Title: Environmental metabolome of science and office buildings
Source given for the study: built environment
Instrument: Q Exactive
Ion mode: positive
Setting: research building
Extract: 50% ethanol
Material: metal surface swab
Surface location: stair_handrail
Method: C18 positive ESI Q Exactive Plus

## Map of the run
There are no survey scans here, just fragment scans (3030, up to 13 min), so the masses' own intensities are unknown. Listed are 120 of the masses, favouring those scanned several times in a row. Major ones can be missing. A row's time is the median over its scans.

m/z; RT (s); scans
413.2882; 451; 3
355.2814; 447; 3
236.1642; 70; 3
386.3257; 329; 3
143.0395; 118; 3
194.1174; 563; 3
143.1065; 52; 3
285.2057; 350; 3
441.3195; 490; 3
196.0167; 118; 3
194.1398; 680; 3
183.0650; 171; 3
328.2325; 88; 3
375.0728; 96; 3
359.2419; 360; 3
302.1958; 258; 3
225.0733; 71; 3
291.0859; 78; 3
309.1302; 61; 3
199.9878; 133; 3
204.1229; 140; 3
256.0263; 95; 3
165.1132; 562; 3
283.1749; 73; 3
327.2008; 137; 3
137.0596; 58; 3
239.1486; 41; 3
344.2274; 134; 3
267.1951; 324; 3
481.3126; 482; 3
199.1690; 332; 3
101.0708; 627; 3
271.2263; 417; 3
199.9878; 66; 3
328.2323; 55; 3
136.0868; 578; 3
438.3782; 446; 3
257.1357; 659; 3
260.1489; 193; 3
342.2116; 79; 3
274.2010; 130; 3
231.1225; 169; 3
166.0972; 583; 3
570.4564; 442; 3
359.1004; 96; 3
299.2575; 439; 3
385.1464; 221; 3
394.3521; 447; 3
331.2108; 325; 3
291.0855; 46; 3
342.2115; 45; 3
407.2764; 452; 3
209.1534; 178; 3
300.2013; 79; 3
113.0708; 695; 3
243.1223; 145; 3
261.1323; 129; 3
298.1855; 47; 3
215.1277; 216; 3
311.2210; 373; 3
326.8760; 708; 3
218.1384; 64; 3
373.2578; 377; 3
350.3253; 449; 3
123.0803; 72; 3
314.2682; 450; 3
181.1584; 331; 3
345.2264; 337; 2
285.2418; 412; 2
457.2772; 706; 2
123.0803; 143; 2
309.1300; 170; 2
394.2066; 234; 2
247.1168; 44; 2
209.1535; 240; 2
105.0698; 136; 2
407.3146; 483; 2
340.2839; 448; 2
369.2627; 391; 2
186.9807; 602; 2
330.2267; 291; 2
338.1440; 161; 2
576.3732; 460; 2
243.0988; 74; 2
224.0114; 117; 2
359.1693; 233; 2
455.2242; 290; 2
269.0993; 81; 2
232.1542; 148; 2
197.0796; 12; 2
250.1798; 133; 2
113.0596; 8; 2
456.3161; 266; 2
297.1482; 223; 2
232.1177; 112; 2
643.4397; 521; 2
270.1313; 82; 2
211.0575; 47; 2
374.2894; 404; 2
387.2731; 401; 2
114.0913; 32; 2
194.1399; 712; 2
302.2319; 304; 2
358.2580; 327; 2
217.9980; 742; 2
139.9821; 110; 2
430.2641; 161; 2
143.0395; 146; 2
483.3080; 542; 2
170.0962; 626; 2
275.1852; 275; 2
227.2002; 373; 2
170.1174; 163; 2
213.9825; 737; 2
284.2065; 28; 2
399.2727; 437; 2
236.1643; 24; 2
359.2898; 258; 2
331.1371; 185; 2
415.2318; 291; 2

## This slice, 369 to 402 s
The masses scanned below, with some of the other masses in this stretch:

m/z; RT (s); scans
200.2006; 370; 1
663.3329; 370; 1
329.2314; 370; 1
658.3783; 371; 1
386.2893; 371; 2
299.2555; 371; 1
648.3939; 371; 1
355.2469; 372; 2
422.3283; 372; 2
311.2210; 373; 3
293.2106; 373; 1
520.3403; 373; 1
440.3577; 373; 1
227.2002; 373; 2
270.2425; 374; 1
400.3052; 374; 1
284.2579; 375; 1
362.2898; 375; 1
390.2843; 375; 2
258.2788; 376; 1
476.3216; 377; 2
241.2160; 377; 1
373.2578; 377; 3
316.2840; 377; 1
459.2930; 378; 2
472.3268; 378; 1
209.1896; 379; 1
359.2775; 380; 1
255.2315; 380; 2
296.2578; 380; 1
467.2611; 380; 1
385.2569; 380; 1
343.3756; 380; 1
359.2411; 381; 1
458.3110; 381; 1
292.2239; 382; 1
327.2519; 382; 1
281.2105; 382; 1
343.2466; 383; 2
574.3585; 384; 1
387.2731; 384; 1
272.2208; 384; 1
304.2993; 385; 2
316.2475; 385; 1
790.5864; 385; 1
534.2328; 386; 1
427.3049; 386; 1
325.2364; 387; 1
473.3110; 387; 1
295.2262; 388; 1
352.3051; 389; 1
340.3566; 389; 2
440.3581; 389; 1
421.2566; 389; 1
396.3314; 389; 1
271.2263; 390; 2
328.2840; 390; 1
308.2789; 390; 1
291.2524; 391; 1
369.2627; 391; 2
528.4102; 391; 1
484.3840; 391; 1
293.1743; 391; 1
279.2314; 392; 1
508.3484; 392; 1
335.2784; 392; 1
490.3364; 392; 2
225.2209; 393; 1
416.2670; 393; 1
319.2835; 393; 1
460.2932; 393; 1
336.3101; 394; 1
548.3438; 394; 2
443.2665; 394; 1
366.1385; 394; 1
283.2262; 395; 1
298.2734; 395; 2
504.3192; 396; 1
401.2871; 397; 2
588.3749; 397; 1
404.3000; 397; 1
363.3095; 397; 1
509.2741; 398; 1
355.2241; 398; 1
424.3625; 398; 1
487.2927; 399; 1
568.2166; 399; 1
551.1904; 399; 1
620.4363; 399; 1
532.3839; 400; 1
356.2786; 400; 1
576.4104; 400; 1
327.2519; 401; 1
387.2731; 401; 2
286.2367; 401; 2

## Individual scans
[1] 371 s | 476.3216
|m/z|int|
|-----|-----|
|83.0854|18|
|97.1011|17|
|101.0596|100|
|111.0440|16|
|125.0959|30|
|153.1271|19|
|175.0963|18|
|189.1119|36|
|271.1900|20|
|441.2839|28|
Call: Ion C24H46NO8+, likely [M+NH4]+ of C24H42O8; structure open. A better scan would help confirm this. (p = 0.71).
Assigned peaks:
  83.0854: C6H11+
  97.1011: C7H13+
  101.0596: C5H9O2+
  111.0440: C6H7O2+
  125.0959: C8H13O+
  153.1271: C10H17O+
  175.0963: C8H15O4+
  189.1119: C9H17O4+
  271.1900: C15H27O4+
  441.2839: C24H41O7+ loss of H2O + NH3

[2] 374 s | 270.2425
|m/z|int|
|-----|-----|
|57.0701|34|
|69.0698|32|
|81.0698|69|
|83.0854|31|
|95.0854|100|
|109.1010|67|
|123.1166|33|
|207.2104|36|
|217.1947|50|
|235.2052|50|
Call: Ion formula C16H32NO2+; adduct and structure open. (p = 0.99).
Assigned peaks:
  57.0701: C4H9+
  69.0698: C5H9+
  81.0698: C6H9+ loss of C10H23NO2
  83.0854: C6H11+ loss of C10H21NO2
  95.0854: C7H11+ loss of C9H21NO2
  109.1010: C8H13+ loss of C8H19NO2
  123.1166: C9H15+ loss of C7H17NO2
  207.2104: C15H27+ loss of CH5NO2
  217.1947: C16H25+ loss of 2 H2O + NH3
  235.2052: C16H27O+ loss of H2O + NH3

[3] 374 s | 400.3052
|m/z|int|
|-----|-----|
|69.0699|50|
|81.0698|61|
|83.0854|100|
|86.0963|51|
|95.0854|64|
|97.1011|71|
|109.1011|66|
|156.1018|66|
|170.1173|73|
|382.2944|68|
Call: Ion C22H42NO5+, likely [M+H]+ of C22H41NO5; structure open. (p = 0.84).
Assigned peaks:
  69.0699: C5H9+
  81.0698: C6H9+
  83.0854: C6H11+
  86.0963: C5H12N+
  95.0854: C7H11+
  97.1011: C7H13+
  109.1011: C8H13+
  156.1018: C8H14NO2+
  170.1173: C9H16NO2+
  382.2944: C22H40NO4+ loss of H2O

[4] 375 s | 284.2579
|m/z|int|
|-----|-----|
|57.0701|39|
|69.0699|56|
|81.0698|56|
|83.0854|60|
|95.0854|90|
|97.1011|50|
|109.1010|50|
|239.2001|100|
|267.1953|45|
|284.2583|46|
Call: Tentative composition C17H34NO2+. Another ion of the same compound would help confirm this. (p = 0.75).
Assigned peaks:
  57.0701: C4H9+
  69.0699: C5H9+
  81.0698: C6H9+
  83.0854: C6H11+
  95.0854: C7H11+ loss of C10H23NO2
  97.1011: C7H13+ loss of C10H21NO2
  109.1010: C8H13+ loss of C9H21NO2
  239.2001: C15H27O2+ loss of C2H7N
  284.2583: precursor

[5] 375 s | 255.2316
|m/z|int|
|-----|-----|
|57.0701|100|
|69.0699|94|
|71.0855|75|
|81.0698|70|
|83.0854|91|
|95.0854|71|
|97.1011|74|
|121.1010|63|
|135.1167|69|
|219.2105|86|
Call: Ion formula C16H31O2+; adduct and structure open. (p = 1.00). Class: Fatty Acyls.
Assigned peaks:
  57.0701: C4H9+ loss of C12H22O2
  69.0699: C5H9+ loss of C11H22O2
  71.0855: C5H11+ loss of C11H20O2
  81.0698: C6H9+ loss of C10H22O2
  83.0854: C6H11+ loss of C10H20O2
  95.0854: C7H11+ loss of C9H20O2
  97.1011: C7H13+ loss of C9H18O2
  121.1010: C9H13+
  135.1167: C10H15+
  219.2105: C16H27+ loss of 2 H2O

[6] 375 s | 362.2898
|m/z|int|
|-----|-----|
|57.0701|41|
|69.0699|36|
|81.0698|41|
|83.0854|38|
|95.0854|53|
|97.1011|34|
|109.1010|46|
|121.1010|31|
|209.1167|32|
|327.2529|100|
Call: Tentative composition C19H40NO5+. (p = 0.82).
Assigned peaks:
  57.0701: C4H9+
  69.0699: C5H9+
  81.0698: C6H9+
  83.0854: C6H11+
  95.0854: C7H11+
  97.1011: C7H13+
  109.1010: C8H13+
  121.1010: C9H13+
  327.2529: C19H35O4+ loss of H2O + NH3

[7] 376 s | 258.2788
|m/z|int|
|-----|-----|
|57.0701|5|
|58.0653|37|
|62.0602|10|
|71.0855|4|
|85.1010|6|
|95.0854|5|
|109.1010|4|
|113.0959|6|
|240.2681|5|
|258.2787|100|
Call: Ion C16H36NO+, likely [M+H]+ of C16H35NO; structure open. (p = 0.79).
Assigned peaks:
  57.0701: C4H9+
  58.0653: C3H8N+
  62.0602: C2H8NO+ loss of C14H28
  71.0855: C5H11+ loss of C11H25NO
  85.1010: C6H13+ loss of C10H23NO
  95.0854: C7H11+
  109.1010: C8H13+
  113.0959: C7H13O+
  240.2681: C16H34N+ loss of H2O
  258.2787: precursor

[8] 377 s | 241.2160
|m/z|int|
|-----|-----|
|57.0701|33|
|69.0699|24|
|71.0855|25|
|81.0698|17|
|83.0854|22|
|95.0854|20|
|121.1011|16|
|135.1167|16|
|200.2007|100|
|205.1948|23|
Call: Ion formula C15H29O2+; adduct and structure open. (p = 1.00).
Assigned peaks:
  57.0701: C4H9+ loss of C11H20O2
  69.0699: C5H9+ loss of C10H20O2
  71.0855: C5H11+ loss of C10H18O2
  81.0698: C6H9+ loss of C9H20O2
  83.0854: C6H11+ loss of C9H18O2
  95.0854: C7H11+ loss of C8H18O2
  121.1011: C9H13+
  205.1948: C15H25+ loss of 2 H2O

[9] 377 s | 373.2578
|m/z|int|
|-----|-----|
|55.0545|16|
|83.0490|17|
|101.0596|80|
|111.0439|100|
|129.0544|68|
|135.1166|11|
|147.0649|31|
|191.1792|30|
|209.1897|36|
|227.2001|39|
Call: Ion C20H37O6+, likely [M+H]+ of C20H36O6; structure open. (p = 0.99).
Assigned peaks:
  55.0545: C4H7+
  83.0490: C5H7O+
  101.0596: C5H9O2+
  111.0439: C6H7O2+
  129.0544: C6H9O3+
  135.1166: C10H15+
  147.0649: C6H11O4+
  191.1792: C14H23+ loss of C6H14O6
  209.1897: C14H25O+ loss of C6H12O5
  227.2001: C14H27O2+ loss of C6H10O4

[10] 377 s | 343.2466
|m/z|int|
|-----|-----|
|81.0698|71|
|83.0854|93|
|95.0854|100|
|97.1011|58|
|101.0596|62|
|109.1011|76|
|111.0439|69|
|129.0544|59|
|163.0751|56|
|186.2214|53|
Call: Tentative composition C19H35O5+. A better scan would help confirm this. (p = 0.83).
Assigned peaks:
  81.0698: C6H9+
  83.0854: C6H11+
  95.0854: C7H11+
  97.1011: C7H13+
  101.0596: C5H9O2+
  109.1011: C8H13+
  111.0439: C6H7O2+
  129.0544: C6H9O3+
  163.0751: C10H11O2+

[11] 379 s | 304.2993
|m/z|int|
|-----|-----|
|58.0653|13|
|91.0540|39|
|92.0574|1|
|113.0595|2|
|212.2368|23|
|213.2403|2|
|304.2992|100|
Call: Benzododecinium, CCCCCCCCCCCC[N+](C)(C)Cc1ccccc1 or a close isomer (C21H38N, [M]+). (p = 0.97). Class: Benzene and substituted derivatives.
Assigned peaks:
  58.0653: C3H8N+
  91.0540: C7H7+
  212.2368: C14H30N+ loss of C7H8
  304.2992: precursor

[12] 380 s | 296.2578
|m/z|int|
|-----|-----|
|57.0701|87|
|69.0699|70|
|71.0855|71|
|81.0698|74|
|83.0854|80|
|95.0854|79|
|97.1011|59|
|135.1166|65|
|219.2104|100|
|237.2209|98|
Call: Tentative composition C18H34NO2+. (p = 0.74).
Assigned peaks:
  57.0701: C4H9+
  69.0699: C5H9+
  71.0855: C5H11+
  81.0698: C6H9+
  83.0854: C6H11+
  95.0854: C7H11+
  97.1011: C7H13+ loss of C11H21NO2
  135.1166: C10H15+ loss of C8H19NO2
  219.2104: C16H27+ loss of C2H7NO2
  237.2209: C16H29O+ loss of C2H5NO

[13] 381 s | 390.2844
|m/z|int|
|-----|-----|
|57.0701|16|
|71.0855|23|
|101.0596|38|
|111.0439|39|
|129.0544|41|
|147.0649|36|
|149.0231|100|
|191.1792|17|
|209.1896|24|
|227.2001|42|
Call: Comes out with scan 9, and together they fit one molecule, C20H36O6, as [M+H]+ there and [M+NH4]+ here. That would make the ion C20H40NO6+.
Assigned peaks:
  57.0701: C4H9+
  71.0855: C5H11+
  101.0596: C5H9O2+
  111.0439: C6H7O2+
  129.0544: C6H9O3+
  147.0649: C6H11O4+
  149.0231: C8H5O3+
  191.1792: C14H23+
  209.1896: C14H25O+ loss of C6H15NO5
  227.2001: C14H27O2+ loss of C6H13NO4

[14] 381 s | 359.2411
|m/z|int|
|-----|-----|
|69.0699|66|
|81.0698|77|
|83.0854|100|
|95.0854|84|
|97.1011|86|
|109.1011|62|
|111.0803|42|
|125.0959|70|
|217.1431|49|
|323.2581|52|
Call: Level 3: related to FA 14:1, with +C5H8O4 (+132.0423 Da). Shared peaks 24, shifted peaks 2. That gives C19H34O6 ([M+H]+). The link is tentative.
Assigned peaks:
  69.0699: C5H9+
  81.0698: C6H9+
  83.0854: C6H11+
  95.0854: C7H11+
  97.1011: C7H13+
  109.1011: C8H13+
  111.0803: C7H11O+
  125.0959: C8H13O+
  217.1431: C11H21O4+ loss of C8H14O2

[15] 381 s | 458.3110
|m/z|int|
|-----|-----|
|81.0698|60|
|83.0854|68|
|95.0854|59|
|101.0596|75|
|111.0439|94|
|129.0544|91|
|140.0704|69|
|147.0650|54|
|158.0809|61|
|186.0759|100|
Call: Tentative composition C24H44NO7+. (p = 0.80).
Assigned peaks:
  81.0698: C6H9+
  83.0854: C6H11+
  95.0854: C7H11+
  101.0596: C5H9O2+
  111.0439: C6H7O2+
  129.0544: C6H9O3+
  140.0704: C7H10NO2+
  147.0650: C6H11O4+
  158.0809: C7H12NO3+
  186.0759: C8H12NO4+

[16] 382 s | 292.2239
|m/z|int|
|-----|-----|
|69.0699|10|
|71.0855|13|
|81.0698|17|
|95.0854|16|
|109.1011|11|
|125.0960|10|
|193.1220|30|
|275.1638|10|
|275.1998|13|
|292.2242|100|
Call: Ion formula C16H31NNaO2+; adduct and structure open. Another ion of the same compound would help confirm this. (p = 0.91).
Assigned peaks:
  69.0699: C5H9+
  71.0855: C5H11+
  81.0698: C6H9+
  95.0854: C7H11+ loss of C9H20NNaO2
  109.1011: C8H13+ loss of C8H18NNaO2
  125.0960: C8H13O+ loss of C8H18NNaO
  292.2242: precursor

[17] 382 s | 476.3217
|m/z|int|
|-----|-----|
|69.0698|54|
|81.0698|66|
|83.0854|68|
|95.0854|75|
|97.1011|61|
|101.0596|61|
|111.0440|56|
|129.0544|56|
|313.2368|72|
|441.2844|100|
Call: Ion C24H46NO8+, likely [M+NH4]+ of C24H42O8; structure open. (p = 0.79).
Assigned peaks:
  69.0698: C5H9+
  81.0698: C6H9+
  83.0854: C6H11+
  95.0854: C7H11+
  97.1011: C7H13+
  101.0596: C5H9O2+
  111.0440: C6H7O2+
  129.0544: C6H9O3+
  313.2368: C18H33O4+ loss of C6H13NO4
  441.2844: C24H41O7+ loss of H2O + NH3
Ranked candidates for C24H42O8 [M+NH4]+:
  6-[12-(5-carboxypentanoyloxy)dodecoxy]-6-oxohexanoic acid, O=C(O)CCCCC(=O)OCCCCCCCCCCCCOC(=O)CCCCC(=O)O, p=0.11
  not listed, p=0.89

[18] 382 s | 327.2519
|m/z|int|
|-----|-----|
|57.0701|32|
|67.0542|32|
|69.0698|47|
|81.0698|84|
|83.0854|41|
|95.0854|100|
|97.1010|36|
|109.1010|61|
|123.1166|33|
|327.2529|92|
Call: Ion formula C19H35O4+; adduct and structure open. (p = 1.00).
Assigned peaks:
  57.0701: C4H9+
  67.0542: C5H7+
  69.0698: C5H9+
  81.0698: C6H9+
  83.0854: C6H11+
  95.0854: C7H11+
  97.1010: C7H13+
  109.1010: C8H13+
  123.1166: C9H15+
  327.2529: precursor

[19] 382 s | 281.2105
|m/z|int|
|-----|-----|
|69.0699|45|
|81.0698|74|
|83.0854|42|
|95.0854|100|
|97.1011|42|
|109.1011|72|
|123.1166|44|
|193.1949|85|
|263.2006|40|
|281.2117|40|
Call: Ion formula C17H29O3+; adduct and structure open. (p = 1.00).
Assigned peaks:
  69.0699: C5H9+
  81.0698: C6H9+
  83.0854: C6H11+ loss of C11H18O3
  95.0854: C7H11+ loss of C10H18O3
  97.1011: C7H13+ loss of C10H16O3
  109.1011: C8H13+ loss of C9H16O3
  123.1166: C9H15+ loss of C8H14O3
  193.1949: C14H25+ loss of C3H4O3
  263.2006: C17H27O2+ loss of H2O
  281.2117: precursor

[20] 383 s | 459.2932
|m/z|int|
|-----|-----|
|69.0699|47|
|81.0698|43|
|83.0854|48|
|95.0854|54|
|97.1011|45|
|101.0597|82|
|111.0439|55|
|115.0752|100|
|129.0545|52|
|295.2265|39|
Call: Ion C24H43O8+, likely [M+H]+ of C24H42O8; structure open. (p = 0.81).
Assigned peaks:
  69.0699: C5H9+
  81.0698: C6H9+
  83.0854: C6H11+
  95.0854: C7H11+
  97.1011: C7H13+
  101.0597: C5H9O2+
  111.0439: C6H7O2+
  115.0752: C6H11O2+
  129.0545: C6H9O3+
  295.2265: C18H31O3+ loss of C6H12O5
Ranked candidates for C24H42O8 [M+H]+:
  6-[12-(5-carboxypentanoyloxy)dodecoxy]-6-oxohexanoic acid, O=C(O)CCCCC(=O)OCCCCCCCCCCCCOC(=O)CCCCC(=O)O, p=0.18
  not listed, p=0.82

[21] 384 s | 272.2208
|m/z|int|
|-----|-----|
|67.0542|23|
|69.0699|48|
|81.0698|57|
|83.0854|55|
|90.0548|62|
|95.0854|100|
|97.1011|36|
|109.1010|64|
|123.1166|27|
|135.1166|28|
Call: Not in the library, but it fragments like FA 13:1 amide of alanine offset by -12.0000 = -C. 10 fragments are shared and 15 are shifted. Formula C15H29NO3, [M+H]+. The formula is firmer than the structure.
Assigned peaks:
  67.0542: C5H7+
  69.0699: C5H9+
  81.0698: C6H9+ loss of C9H21NO3
  83.0854: C6H11+ loss of C9H19NO3
  90.0548: C3H8NO2+ loss of C12H22O
  95.0854: C7H11+ loss of C8H19NO3
  97.1011: C7H13+ loss of C8H17NO3
  109.1010: C8H13+ loss of C7H17NO3
  123.1166: C9H15+ loss of C6H15NO3
  135.1166: C10H15+

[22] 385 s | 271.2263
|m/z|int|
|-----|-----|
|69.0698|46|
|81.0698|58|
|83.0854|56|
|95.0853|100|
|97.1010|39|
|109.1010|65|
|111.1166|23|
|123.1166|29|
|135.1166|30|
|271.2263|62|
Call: Ion C16H31O3+, likely [M+H]+ of C16H30O3; structure open. (p = 0.90).
Assigned peaks:
  69.0698: C5H9+
  81.0698: C6H9+ loss of C10H22O3
  83.0854: C6H11+ loss of C10H20O3
  95.0853: C7H11+ loss of C9H20O3
  97.1010: C7H13+ loss of C9H18O3
  109.1010: C8H13+ loss of C8H18O3
  111.1166: C8H15+ loss of C8H16O3
  123.1166: C9H15+ loss of C7H16O3
  135.1166: C10H15+
  271.2263: precursor

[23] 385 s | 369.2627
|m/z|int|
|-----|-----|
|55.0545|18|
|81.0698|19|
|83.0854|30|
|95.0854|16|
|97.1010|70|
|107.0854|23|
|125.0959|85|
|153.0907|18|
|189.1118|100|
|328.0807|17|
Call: Tentative composition C21H37O5+. (p = 0.78).
Assigned peaks:
  55.0545: C4H7+
  81.0698: C6H9+
  83.0854: C6H11+
  95.0854: C7H11+
  97.1010: C7H13+
  107.0854: C8H11+
  125.0959: C8H13O+
  153.0907: C9H13O2+
  189.1118: C9H17O4+ loss of C12H20O

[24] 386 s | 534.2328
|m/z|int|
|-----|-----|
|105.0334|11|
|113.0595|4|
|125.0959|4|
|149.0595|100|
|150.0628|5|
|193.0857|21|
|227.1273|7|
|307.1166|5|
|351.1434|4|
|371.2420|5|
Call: Ion C27H36NO10+, likely [M+NH4]+ of C27H32O10; structure open. (p = 0.90). Class: Benzene and substituted derivatives.
Assigned peaks:
  105.0334: C7H5O+
  113.0595: C6H9O2+
  125.0959: C8H13O+
  149.0595: C9H9O2+
  193.0857: C11H13O3+
  227.1273: C12H19O4+
  307.1166: C16H19O6+
  351.1434: C18H23O7+ loss of C9H13NO3
Ranked candidates for C27H32O10 [M+NH4]+:
  O=C(CCCC(=O)OCCOCCOC(=O)c1ccccc1)OCCOCCOC(=O)c1ccccc1 (in silico), p=0.17
  CC(CC(=O)OCCOCCOC(=O)c1ccccc1)C(=O)OCCOCCOC(=O)c1ccccc1 (in silico), p=0.03
  not listed, p=0.80

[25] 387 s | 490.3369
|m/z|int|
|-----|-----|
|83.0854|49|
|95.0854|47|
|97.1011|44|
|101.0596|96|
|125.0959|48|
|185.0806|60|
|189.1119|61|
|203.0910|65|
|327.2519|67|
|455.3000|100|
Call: Ion formula C25H48NO8+; adduct and structure open. Another ion of the same compound would help confirm this. (p = 0.94).
Assigned peaks:
  83.0854: C6H11+
  95.0854: C7H11+
  97.1011: C7H13+
  101.0596: C5H9O2+
  125.0959: C8H13O+
  185.0806: C9H13O4+
  189.1119: C9H17O4+
  203.0910: C9H15O5+
  327.2519: C19H35O4+ loss of C6H13NO4
  455.3000: C25H43O7+ loss of H2O + NH3

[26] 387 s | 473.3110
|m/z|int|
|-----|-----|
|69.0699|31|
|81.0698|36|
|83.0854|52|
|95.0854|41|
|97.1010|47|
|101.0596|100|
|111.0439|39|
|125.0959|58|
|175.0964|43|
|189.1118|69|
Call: Tentative composition C25H45O8+.
Assigned peaks:
  69.0699: C5H9+
  81.0698: C6H9+
  83.0854: C6H11+
  95.0854: C7H11+
  97.1010: C7H13+
  101.0596: C5H9O2+
  111.0439: C6H7O2+
  125.0959: C8H13O+
  175.0964: C8H15O4+
  189.1118: C9H17O4+

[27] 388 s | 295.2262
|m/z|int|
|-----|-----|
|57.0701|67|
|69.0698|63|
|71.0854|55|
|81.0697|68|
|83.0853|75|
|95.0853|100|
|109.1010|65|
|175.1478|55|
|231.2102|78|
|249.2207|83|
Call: Ion formula C18H31O3+; adduct and structure open. (p = 1.00).
Assigned peaks:
  57.0701: C4H9+
  69.0698: C5H9+
  71.0854: C5H11+
  81.0697: C6H9+
  83.0853: C6H11+
  95.0853: C7H11+
  109.1010: C8H13+ loss of C10H18O3
  175.1478: C13H19+ loss of C5H12O3
  231.2102: C17H27+ loss of CH2O2 + H2O
  249.2207: C17H29O+ loss of CH2O2

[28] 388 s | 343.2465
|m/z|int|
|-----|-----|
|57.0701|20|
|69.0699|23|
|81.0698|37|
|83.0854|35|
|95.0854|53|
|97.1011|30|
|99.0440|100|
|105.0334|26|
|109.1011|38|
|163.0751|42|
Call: Tentative composition C19H35O5+. Another ion of the same compound would help confirm this. (p = 0.70).
Assigned peaks:
  57.0701: C4H9+
  69.0699: C5H9+
  81.0698: C6H9+
  83.0854: C6H11+
  95.0854: C7H11+
  97.1011: C7H13+
  99.0440: C5H7O2+
  105.0334: C7H5O+
  109.1011: C8H13+
  163.0751: C10H11O2+

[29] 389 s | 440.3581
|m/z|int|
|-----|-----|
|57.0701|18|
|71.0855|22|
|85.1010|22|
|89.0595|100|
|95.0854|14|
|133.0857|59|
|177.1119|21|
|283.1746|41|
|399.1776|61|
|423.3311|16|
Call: Tentatively CCCCCCCCCCOCCOCCOCCOCCOCCOCCO or a related isomer (C22H46O7, [M+NH4]+). (p = 0.51). Class: Organooxygen compounds. A better scan would help confirm this.
Assigned peaks:
  57.0701: C4H9+
  71.0855: C5H11+
  85.1010: C6H13+
  89.0595: C4H9O2+
  95.0854: C7H11+
  133.0857: C6H13O3+
  177.1119: C8H17O4+
  283.1746: C12H27O7+ loss of C10H23N
  423.3311: C22H47O7+ loss of NH3
Ranked candidates for C22H46O7 [M+NH4]+:
  CCCCCCCCCCOCCOCCOCCOCCOCCOCCO, p=0.12
  CCCCCCCCOCC(C)OCC(C)OCCOCCOCCOCCO (in silico), p=0.06
  not listed, p=0.82

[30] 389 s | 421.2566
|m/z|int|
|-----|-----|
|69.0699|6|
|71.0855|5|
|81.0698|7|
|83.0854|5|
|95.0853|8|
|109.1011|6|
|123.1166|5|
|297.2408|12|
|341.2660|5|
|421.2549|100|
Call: Small ions: 123.1166 C9H15+, 109.1011 C8H13+, 95.0853 C7H11+, 83.0854 C6H11+, 81.0698 C6H9+, 71.0855 C5H11+, 69.0699 C5H9+.

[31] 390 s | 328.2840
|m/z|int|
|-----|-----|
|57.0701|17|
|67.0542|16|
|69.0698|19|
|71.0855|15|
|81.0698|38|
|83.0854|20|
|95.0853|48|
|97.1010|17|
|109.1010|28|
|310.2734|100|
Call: Ion formula C19H38NO3+; adduct and structure open. (p = 0.99).
Assigned peaks:
  57.0701: C4H9+
  67.0542: C5H7+
  69.0698: C5H9+
  71.0855: C5H11+
  81.0698: C6H9+
  83.0854: C6H11+
  95.0853: C7H11+
  97.1010: C7H13+
  109.1010: C8H13+
  310.2734: C19H36NO2+ loss of H2O

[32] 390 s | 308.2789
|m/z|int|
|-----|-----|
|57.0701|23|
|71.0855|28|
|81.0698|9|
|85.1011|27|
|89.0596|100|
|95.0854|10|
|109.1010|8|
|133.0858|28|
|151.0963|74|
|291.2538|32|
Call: Ion C16H38NO4+, likely [M+NH4]+ of C16H34O4; structure open. (p = 0.94). Class: Organooxygen compounds.
Assigned peaks:
  57.0701: C4H9+
  71.0855: C5H11+
  81.0698: C6H9+
  85.1011: C6H13+
  95.0854: C7H11+
  109.1010: C8H13+
  151.0963: C6H15O4+ loss of C10H23N
Ranked candidates for C16H34O4 [M+NH4]+:
  2-[2-(2-decoxyethoxy)ethoxy]ethanol, CCCCCCCCCCOCCOCCOCCO, p=0.49
  2-[2-[2-(8-methylnonoxy)ethoxy]ethoxy]ethanol, CC(C)CCCCCCCOCCOCCOCCO, p=0.14
  2-[2-[2-(3-methylnonoxy)ethoxy]ethoxy]ethanol, CCCCCCC(C)CCOCCOCCOCCO, p=0.06
  2-[2-[2-(7-methylnonoxy)ethoxy]ethoxy]ethanol, CCC(C)CCCCCCOCCOCCOCCO, p=0.04
  not listed, p=0.27

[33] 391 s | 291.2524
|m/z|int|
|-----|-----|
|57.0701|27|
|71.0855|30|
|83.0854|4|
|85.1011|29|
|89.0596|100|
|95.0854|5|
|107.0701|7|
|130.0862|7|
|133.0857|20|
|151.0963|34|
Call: Appears at about the same time as scan 32, and together they fit one molecule, C16H34O4, as [M+NH4]+ there and [M+H]+ here. Tentatively 2-[2-(2-decoxyethoxy)ethoxy]ethanol, CCCCCCCCCCOCCOCCOCCO or a related isomer (C16H34O4, [M+H]+). (p = 0.53). Class: Organooxygen compounds.
Assigned peaks:
  57.0701: C4H9+
  71.0855: C5H11+
  85.1011: C6H13+
  95.0854: C7H11+
  107.0701: C4H11O3+ loss of C12H24O
  151.0963: C6H15O4+ loss of C10H20

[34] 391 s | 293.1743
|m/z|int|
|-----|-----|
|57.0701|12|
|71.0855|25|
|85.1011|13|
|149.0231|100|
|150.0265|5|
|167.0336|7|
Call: Ion C17H25O4+, likely [M+H]+ of C17H24O4; structure open. (p = 0.99). Class: Benzene and substituted derivatives.
Assigned peaks:
  57.0701: C4H9+
  71.0855: C5H11+
  85.1011: C6H13+
  149.0231: C8H5O3+ loss of C9H20O
  167.0336: C8H7O4+ loss of C9H18

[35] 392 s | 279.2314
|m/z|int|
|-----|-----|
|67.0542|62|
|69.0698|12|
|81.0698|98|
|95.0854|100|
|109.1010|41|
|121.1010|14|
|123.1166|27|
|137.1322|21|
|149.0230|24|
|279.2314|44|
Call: Ion formula C18H31O2+; adduct and structure open. (p = 1.00). Class: Fatty Acyls.
Assigned peaks:
  67.0542: C5H7+
  69.0698: C5H9+
  81.0698: C6H9+ loss of C12H22O2
  95.0854: C7H11+ loss of C11H20O2
  109.1010: C8H13+ loss of C10H18O2
  121.1010: C9H13+ loss of C9H18O2
  123.1166: C9H15+ loss of C9H16O2
  137.1322: C10H17+ loss of C8H14O2
  279.2314: precursor

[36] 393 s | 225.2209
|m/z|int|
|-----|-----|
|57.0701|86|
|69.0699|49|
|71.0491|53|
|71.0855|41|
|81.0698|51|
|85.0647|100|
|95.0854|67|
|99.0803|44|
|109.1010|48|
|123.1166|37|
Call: Ion formula C15H29O+; adduct and structure open. (p = 1.00).
Assigned peaks:
  57.0701: C4H9+ loss of C11H20O
  69.0699: C5H9+ loss of C10H20O
  71.0491: C4H7O+ loss of C11H22
  71.0855: C5H11+ loss of C10H18O
  81.0698: C6H9+ loss of C9H20O
  85.0647: C5H9O+ loss of C10H20
  95.0854: C7H11+ loss of C8H18O
  99.0803: C6H11O+ loss of C9H18
  109.1010: C8H13+ loss of C7H16O
  123.1166: C9H15+ loss of C6H14O

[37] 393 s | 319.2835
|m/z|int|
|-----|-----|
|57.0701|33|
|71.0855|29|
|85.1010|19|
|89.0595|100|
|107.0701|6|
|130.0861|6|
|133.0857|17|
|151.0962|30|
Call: Neutral formula C18H38O4 ([M+H]+); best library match Triethylene Glycol Monododecyl Ether, SMILES CCCCCCCCCCCCOCCOCCOCCO. Branching and double-bond position are not determined by this spectrum.
Assigned peaks:
  57.0701: C4H9+
  71.0855: C5H11+
  85.1010: C6H13+
  107.0701: C4H11O3+
  151.0962: C6H15O4+ loss of C12H24

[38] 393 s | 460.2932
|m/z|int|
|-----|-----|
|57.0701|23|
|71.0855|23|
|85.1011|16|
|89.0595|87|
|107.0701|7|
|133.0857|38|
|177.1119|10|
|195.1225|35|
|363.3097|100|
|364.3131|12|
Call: Tentatively CCCCCCCCCCCCOCCOCCOCCOCCOS(=O)(=O)O or a related isomer (C20H42O8S, [M+NH4]+). (p = 0.56). Class: Organic sulfuric acids and derivatives.
Assigned peaks:
  57.0701: C4H9+
  71.0855: C5H11+
  85.1011: C6H13+
  89.0595: C4H9O2+
  107.0701: C4H11O3+
  133.0857: C6H13O3+
  177.1119: C8H17O4+
  195.1225: C8H19O5+
  363.3097: C20H43O5+ loss of H3NO3S

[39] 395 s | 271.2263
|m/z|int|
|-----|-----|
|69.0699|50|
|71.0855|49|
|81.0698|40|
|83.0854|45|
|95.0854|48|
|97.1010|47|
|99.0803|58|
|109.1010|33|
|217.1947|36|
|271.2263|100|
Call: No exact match. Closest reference: FA 16:1 ([M+H]+ 255.2319), shifted by +15.9949 (+O). 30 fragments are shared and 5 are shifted. That gives C16H30O3 ([M+H]+). Reads as an extra oxygen (hydroxylated or oxidized form). Treat the relationship as a lead only.
Assigned peaks:
  69.0699: C5H9+
  71.0855: C5H11+
  81.0698: C6H9+ loss of C10H22O3
  83.0854: C6H11+ loss of C10H20O3
  95.0854: C7H11+ loss of C9H20O3
  97.1010: C7H13+ loss of C9H18O3
  99.0803: C6H11O+ loss of C10H20O2
  109.1010: C8H13+ loss of C8H18O3
  271.2263: precursor

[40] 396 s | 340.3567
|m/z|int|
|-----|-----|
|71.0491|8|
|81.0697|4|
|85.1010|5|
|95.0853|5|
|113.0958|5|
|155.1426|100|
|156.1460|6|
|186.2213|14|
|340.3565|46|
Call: Ion formula C22H46NO+; adduct and structure open. (p = 1.00).
Assigned peaks:
  71.0491: C4H7O+
  81.0697: C6H9+
  85.1010: C6H13+
  95.0853: C7H11+
  113.0958: C7H13O+
  155.1426: C10H19O+ loss of C12H27N
  186.2213: C12H28N+ loss of C10H18O
  340.3565: precursor

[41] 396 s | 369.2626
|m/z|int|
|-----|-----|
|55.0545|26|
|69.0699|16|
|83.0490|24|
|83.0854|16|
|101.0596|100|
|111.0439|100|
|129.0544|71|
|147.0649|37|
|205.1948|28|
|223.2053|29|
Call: Ion formula C21H37O5+; adduct and structure open. (p = 0.99).
Assigned peaks:
  55.0545: C4H7+
  69.0699: C5H9+
  83.0490: C5H7O+
  83.0854: C6H11+
  101.0596: C5H9O2+
  111.0439: C6H7O2+
  129.0544: C6H9O3+
  147.0649: C6H11O4+
  205.1948: C15H25+ loss of C6H12O5
  223.2053: C15H27O+ loss of C6H10O4

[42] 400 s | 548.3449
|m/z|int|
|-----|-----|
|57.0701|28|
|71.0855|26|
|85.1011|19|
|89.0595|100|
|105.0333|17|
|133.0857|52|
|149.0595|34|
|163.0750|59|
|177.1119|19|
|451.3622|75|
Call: Tentatively CCCCCCCCCCCCOCCOCCOCCOCCOCCOCCOS(=O)(=O)O or a related isomer (C24H50O10S, [M+NH4]+). (p = 0.57). Class: Organic sulfuric acids and derivatives.
Assigned peaks:
  57.0701: C4H9+
  71.0855: C5H11+
  85.1011: C6H13+
  89.0595: C4H9O2+
  105.0333: C7H5O+
  133.0857: C6H13O3+
  149.0595: C9H9O2+
  163.0750: C10H11O2+
  177.1119: C8H17O4+
  451.3622: C24H51O7+ loss of H3NO3S

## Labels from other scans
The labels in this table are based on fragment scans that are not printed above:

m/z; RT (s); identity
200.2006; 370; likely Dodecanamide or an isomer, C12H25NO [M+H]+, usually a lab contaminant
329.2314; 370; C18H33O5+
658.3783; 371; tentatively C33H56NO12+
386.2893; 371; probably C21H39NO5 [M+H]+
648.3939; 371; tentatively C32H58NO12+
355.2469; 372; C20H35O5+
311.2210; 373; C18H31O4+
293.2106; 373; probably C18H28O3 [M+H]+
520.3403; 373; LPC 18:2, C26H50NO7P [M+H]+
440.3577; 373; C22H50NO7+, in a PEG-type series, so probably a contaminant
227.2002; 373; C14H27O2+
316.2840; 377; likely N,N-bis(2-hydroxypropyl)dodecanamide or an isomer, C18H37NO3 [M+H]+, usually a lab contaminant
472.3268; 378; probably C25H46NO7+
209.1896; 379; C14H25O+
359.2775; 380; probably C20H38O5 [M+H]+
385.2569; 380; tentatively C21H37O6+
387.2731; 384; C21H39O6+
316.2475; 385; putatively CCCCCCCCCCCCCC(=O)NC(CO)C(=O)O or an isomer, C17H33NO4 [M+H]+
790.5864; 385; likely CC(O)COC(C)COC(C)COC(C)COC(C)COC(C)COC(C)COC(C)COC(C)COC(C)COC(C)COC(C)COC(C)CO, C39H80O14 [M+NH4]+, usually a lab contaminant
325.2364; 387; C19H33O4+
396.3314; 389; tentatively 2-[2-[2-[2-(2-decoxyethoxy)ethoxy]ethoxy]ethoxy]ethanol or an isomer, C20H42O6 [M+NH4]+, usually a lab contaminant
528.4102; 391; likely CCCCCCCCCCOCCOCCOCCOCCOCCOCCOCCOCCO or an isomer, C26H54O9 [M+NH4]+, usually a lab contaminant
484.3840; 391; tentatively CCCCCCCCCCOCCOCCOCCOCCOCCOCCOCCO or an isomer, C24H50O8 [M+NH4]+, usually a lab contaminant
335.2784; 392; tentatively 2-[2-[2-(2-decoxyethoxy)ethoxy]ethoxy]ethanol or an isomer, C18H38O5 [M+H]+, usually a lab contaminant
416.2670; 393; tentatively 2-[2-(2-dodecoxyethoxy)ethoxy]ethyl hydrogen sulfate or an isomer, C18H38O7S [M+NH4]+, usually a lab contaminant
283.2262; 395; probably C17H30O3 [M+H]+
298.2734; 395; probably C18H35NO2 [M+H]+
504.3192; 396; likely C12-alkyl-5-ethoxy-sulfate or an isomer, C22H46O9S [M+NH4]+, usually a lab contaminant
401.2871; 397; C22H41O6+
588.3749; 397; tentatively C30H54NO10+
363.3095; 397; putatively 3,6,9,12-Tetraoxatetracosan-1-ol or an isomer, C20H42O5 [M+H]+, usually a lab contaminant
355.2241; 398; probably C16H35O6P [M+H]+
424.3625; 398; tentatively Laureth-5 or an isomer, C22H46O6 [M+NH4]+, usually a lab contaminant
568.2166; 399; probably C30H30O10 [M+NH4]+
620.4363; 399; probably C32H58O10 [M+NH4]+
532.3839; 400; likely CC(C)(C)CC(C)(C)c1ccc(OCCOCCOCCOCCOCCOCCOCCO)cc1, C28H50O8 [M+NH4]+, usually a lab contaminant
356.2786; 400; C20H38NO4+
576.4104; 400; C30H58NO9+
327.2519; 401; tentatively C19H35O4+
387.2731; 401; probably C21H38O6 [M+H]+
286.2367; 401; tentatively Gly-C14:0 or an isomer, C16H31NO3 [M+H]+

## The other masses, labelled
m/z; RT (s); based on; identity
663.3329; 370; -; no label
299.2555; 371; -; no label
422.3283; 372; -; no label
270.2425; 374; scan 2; C16H32NO2+
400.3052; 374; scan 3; probably C22H41NO5 [M+H]+
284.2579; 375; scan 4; tentatively C17H34NO2+
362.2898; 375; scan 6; tentatively C19H40NO5+
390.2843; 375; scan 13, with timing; probably [M+NH4]+ of the molecule that gives 373.2578 (C20H36O6)
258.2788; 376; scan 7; probably C16H35NO [M+H]+
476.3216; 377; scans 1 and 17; probably C24H42O8 [M+NH4]+
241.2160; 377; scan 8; C15H29O2+
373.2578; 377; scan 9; probably C20H36O6 [M+H]+
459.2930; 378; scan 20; probably C24H42O8 [M+H]+
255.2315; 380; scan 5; C16H31O2+
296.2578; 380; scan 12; tentatively C18H34NO2+
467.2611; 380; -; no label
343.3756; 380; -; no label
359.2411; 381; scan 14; probably C19H34O6 [M+H]+
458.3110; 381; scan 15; tentatively C24H44NO7+
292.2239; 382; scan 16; probably C16H31NNaO2+
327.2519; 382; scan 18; C19H35O4+
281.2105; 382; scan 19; C17H29O3+
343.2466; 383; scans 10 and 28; tentatively C19H35O5+
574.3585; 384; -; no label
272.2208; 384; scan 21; probably C15H29NO3 [M+H]+
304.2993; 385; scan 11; Benzododecinium or an isomer, C21H38N [M]+, usually a lab contaminant
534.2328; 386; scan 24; probably C27H32O10 [M+NH4]+
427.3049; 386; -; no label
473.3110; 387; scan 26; tentatively C25H45O8+
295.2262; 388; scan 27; C18H31O3+
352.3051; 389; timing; probably [M+NH4]+ of the molecule that gives 335.2784 (C18H38O5), usually a lab contaminant
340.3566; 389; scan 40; C22H46NO+
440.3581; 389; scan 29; tentatively CCCCCCCCCCOCCOCCOCCOCCOCCOCCO or an isomer, C22H46O7 [M+NH4]+, usually a lab contaminant
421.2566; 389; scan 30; no label
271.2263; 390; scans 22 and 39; probably C16H30O3 [M+H]+
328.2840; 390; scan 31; C19H38NO3+
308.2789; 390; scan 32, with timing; probably [M+NH4]+ of the molecule that gives 291.2524 (tentatively 2-[2-(2-decoxyethoxy)ethoxy]ethanol or an isomer), usually a lab contaminant
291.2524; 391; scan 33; tentatively 2-[2-(2-decoxyethoxy)ethoxy]ethanol or an isomer, C16H34O4 [M+H]+, usually a lab contaminant
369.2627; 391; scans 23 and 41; tentatively C21H37O5+
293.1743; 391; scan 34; probably C17H24O4 [M+H]+
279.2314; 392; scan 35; C18H31O2+
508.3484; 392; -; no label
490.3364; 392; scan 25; probably C25H48NO8+
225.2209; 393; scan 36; C15H29O+
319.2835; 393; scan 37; putatively Triethylene Glycol Monododecyl Ether or an isomer, C18H38O4 [M+H]+, usually a lab contaminant
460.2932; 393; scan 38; tentatively CCCCCCCCCCCCOCCOCCOCCOCCOS(=O)(=O)O or an isomer, C20H42O8S [M+NH4]+, usually a lab contaminant
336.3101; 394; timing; probably [M+NH4]+ of the molecule that gives 319.2835 (putatively Triethylene Glycol Monododecyl Ether or an isomer), usually a lab contaminant
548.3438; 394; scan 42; tentatively CCCCCCCCCCCCOCCOCCOCCOCCOCCOCCOS(=O)(=O)O or an isomer, C24H50O10S [M+NH4]+, usually a lab contaminant
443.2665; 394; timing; probably [M+H]+ of the molecule that gives 460.2932 (tentatively CCCCCCCCCCCCOCCOCCOCCOCCOS(=O)(=O)O or an isomer), usually a lab contaminant
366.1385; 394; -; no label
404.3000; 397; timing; probably [M+NH4]+ of the molecule that gives 387.2731 (C21H38O6)
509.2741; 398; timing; probably [M+Na]+ of the molecule that gives 504.3192 (likely C12-alkyl-5-ethoxy-sulfate or an isomer), usually a lab contaminant
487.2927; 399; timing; probably [M+H]+ of the molecule that gives 504.3192 (likely C12-alkyl-5-ethoxy-sulfate or an isomer), usually a lab contaminant
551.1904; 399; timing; probably [M+H]+ of the molecule that gives 568.2166 (C30H30O10)

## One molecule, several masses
- At 377 s, 2 masses probably come from one molecule, C20H36O6: 373.2578 [M+H]+ and 390.2843 [M+NH4]+.
- At 391 s, 2 masses probably come from one molecule, tentatively 2-[2-(2-decoxyethoxy)ethoxy]ethanol or an isomer (C16H34O4), usually a lab contaminant: 291.2524 [M+H]+ and 308.2789 [M+NH4]+.
- At 392 s, 2 masses probably come from one molecule, tentatively 2-[2-[2-(2-decoxyethoxy)ethoxy]ethoxy]ethanol or an isomer (C18H38O5), usually a lab contaminant: 335.2784 [M+H]+ and 352.3051 [M+NH4]+.
- At 393 s, 2 masses probably come from one molecule, putatively Triethylene Glycol Monododecyl Ether or an isomer (C18H38O4), usually a lab contaminant: 319.2835 [M+H]+ and 336.3101 [M+NH4]+.
- At 393 s, 2 masses probably come from one molecule, tentatively CCCCCCCCCCCCOCCOCCOCCOCCOS(=O)(=O)O or an isomer (C20H42O8S), usually a lab contaminant: 460.2932 [M+NH4]+ and 443.2665 [M+H]+.
- At 396 s, 3 masses probably come from one molecule, likely C12-alkyl-5-ethoxy-sulfate or an isomer (C22H46O9S), usually a lab contaminant: 504.3192 [M+NH4]+, 487.2927 [M+H]+ and 509.2741 [M+Na]+.
- At 399 s, 2 masses probably come from one molecule, C30H30O10: 568.2166 [M+NH4]+ and 551.1904 [M+H]+.
- At 401 s, 2 masses probably come from one molecule, C21H38O6: 387.2731 [M+H]+ and 404.3000 [M+NH4]+.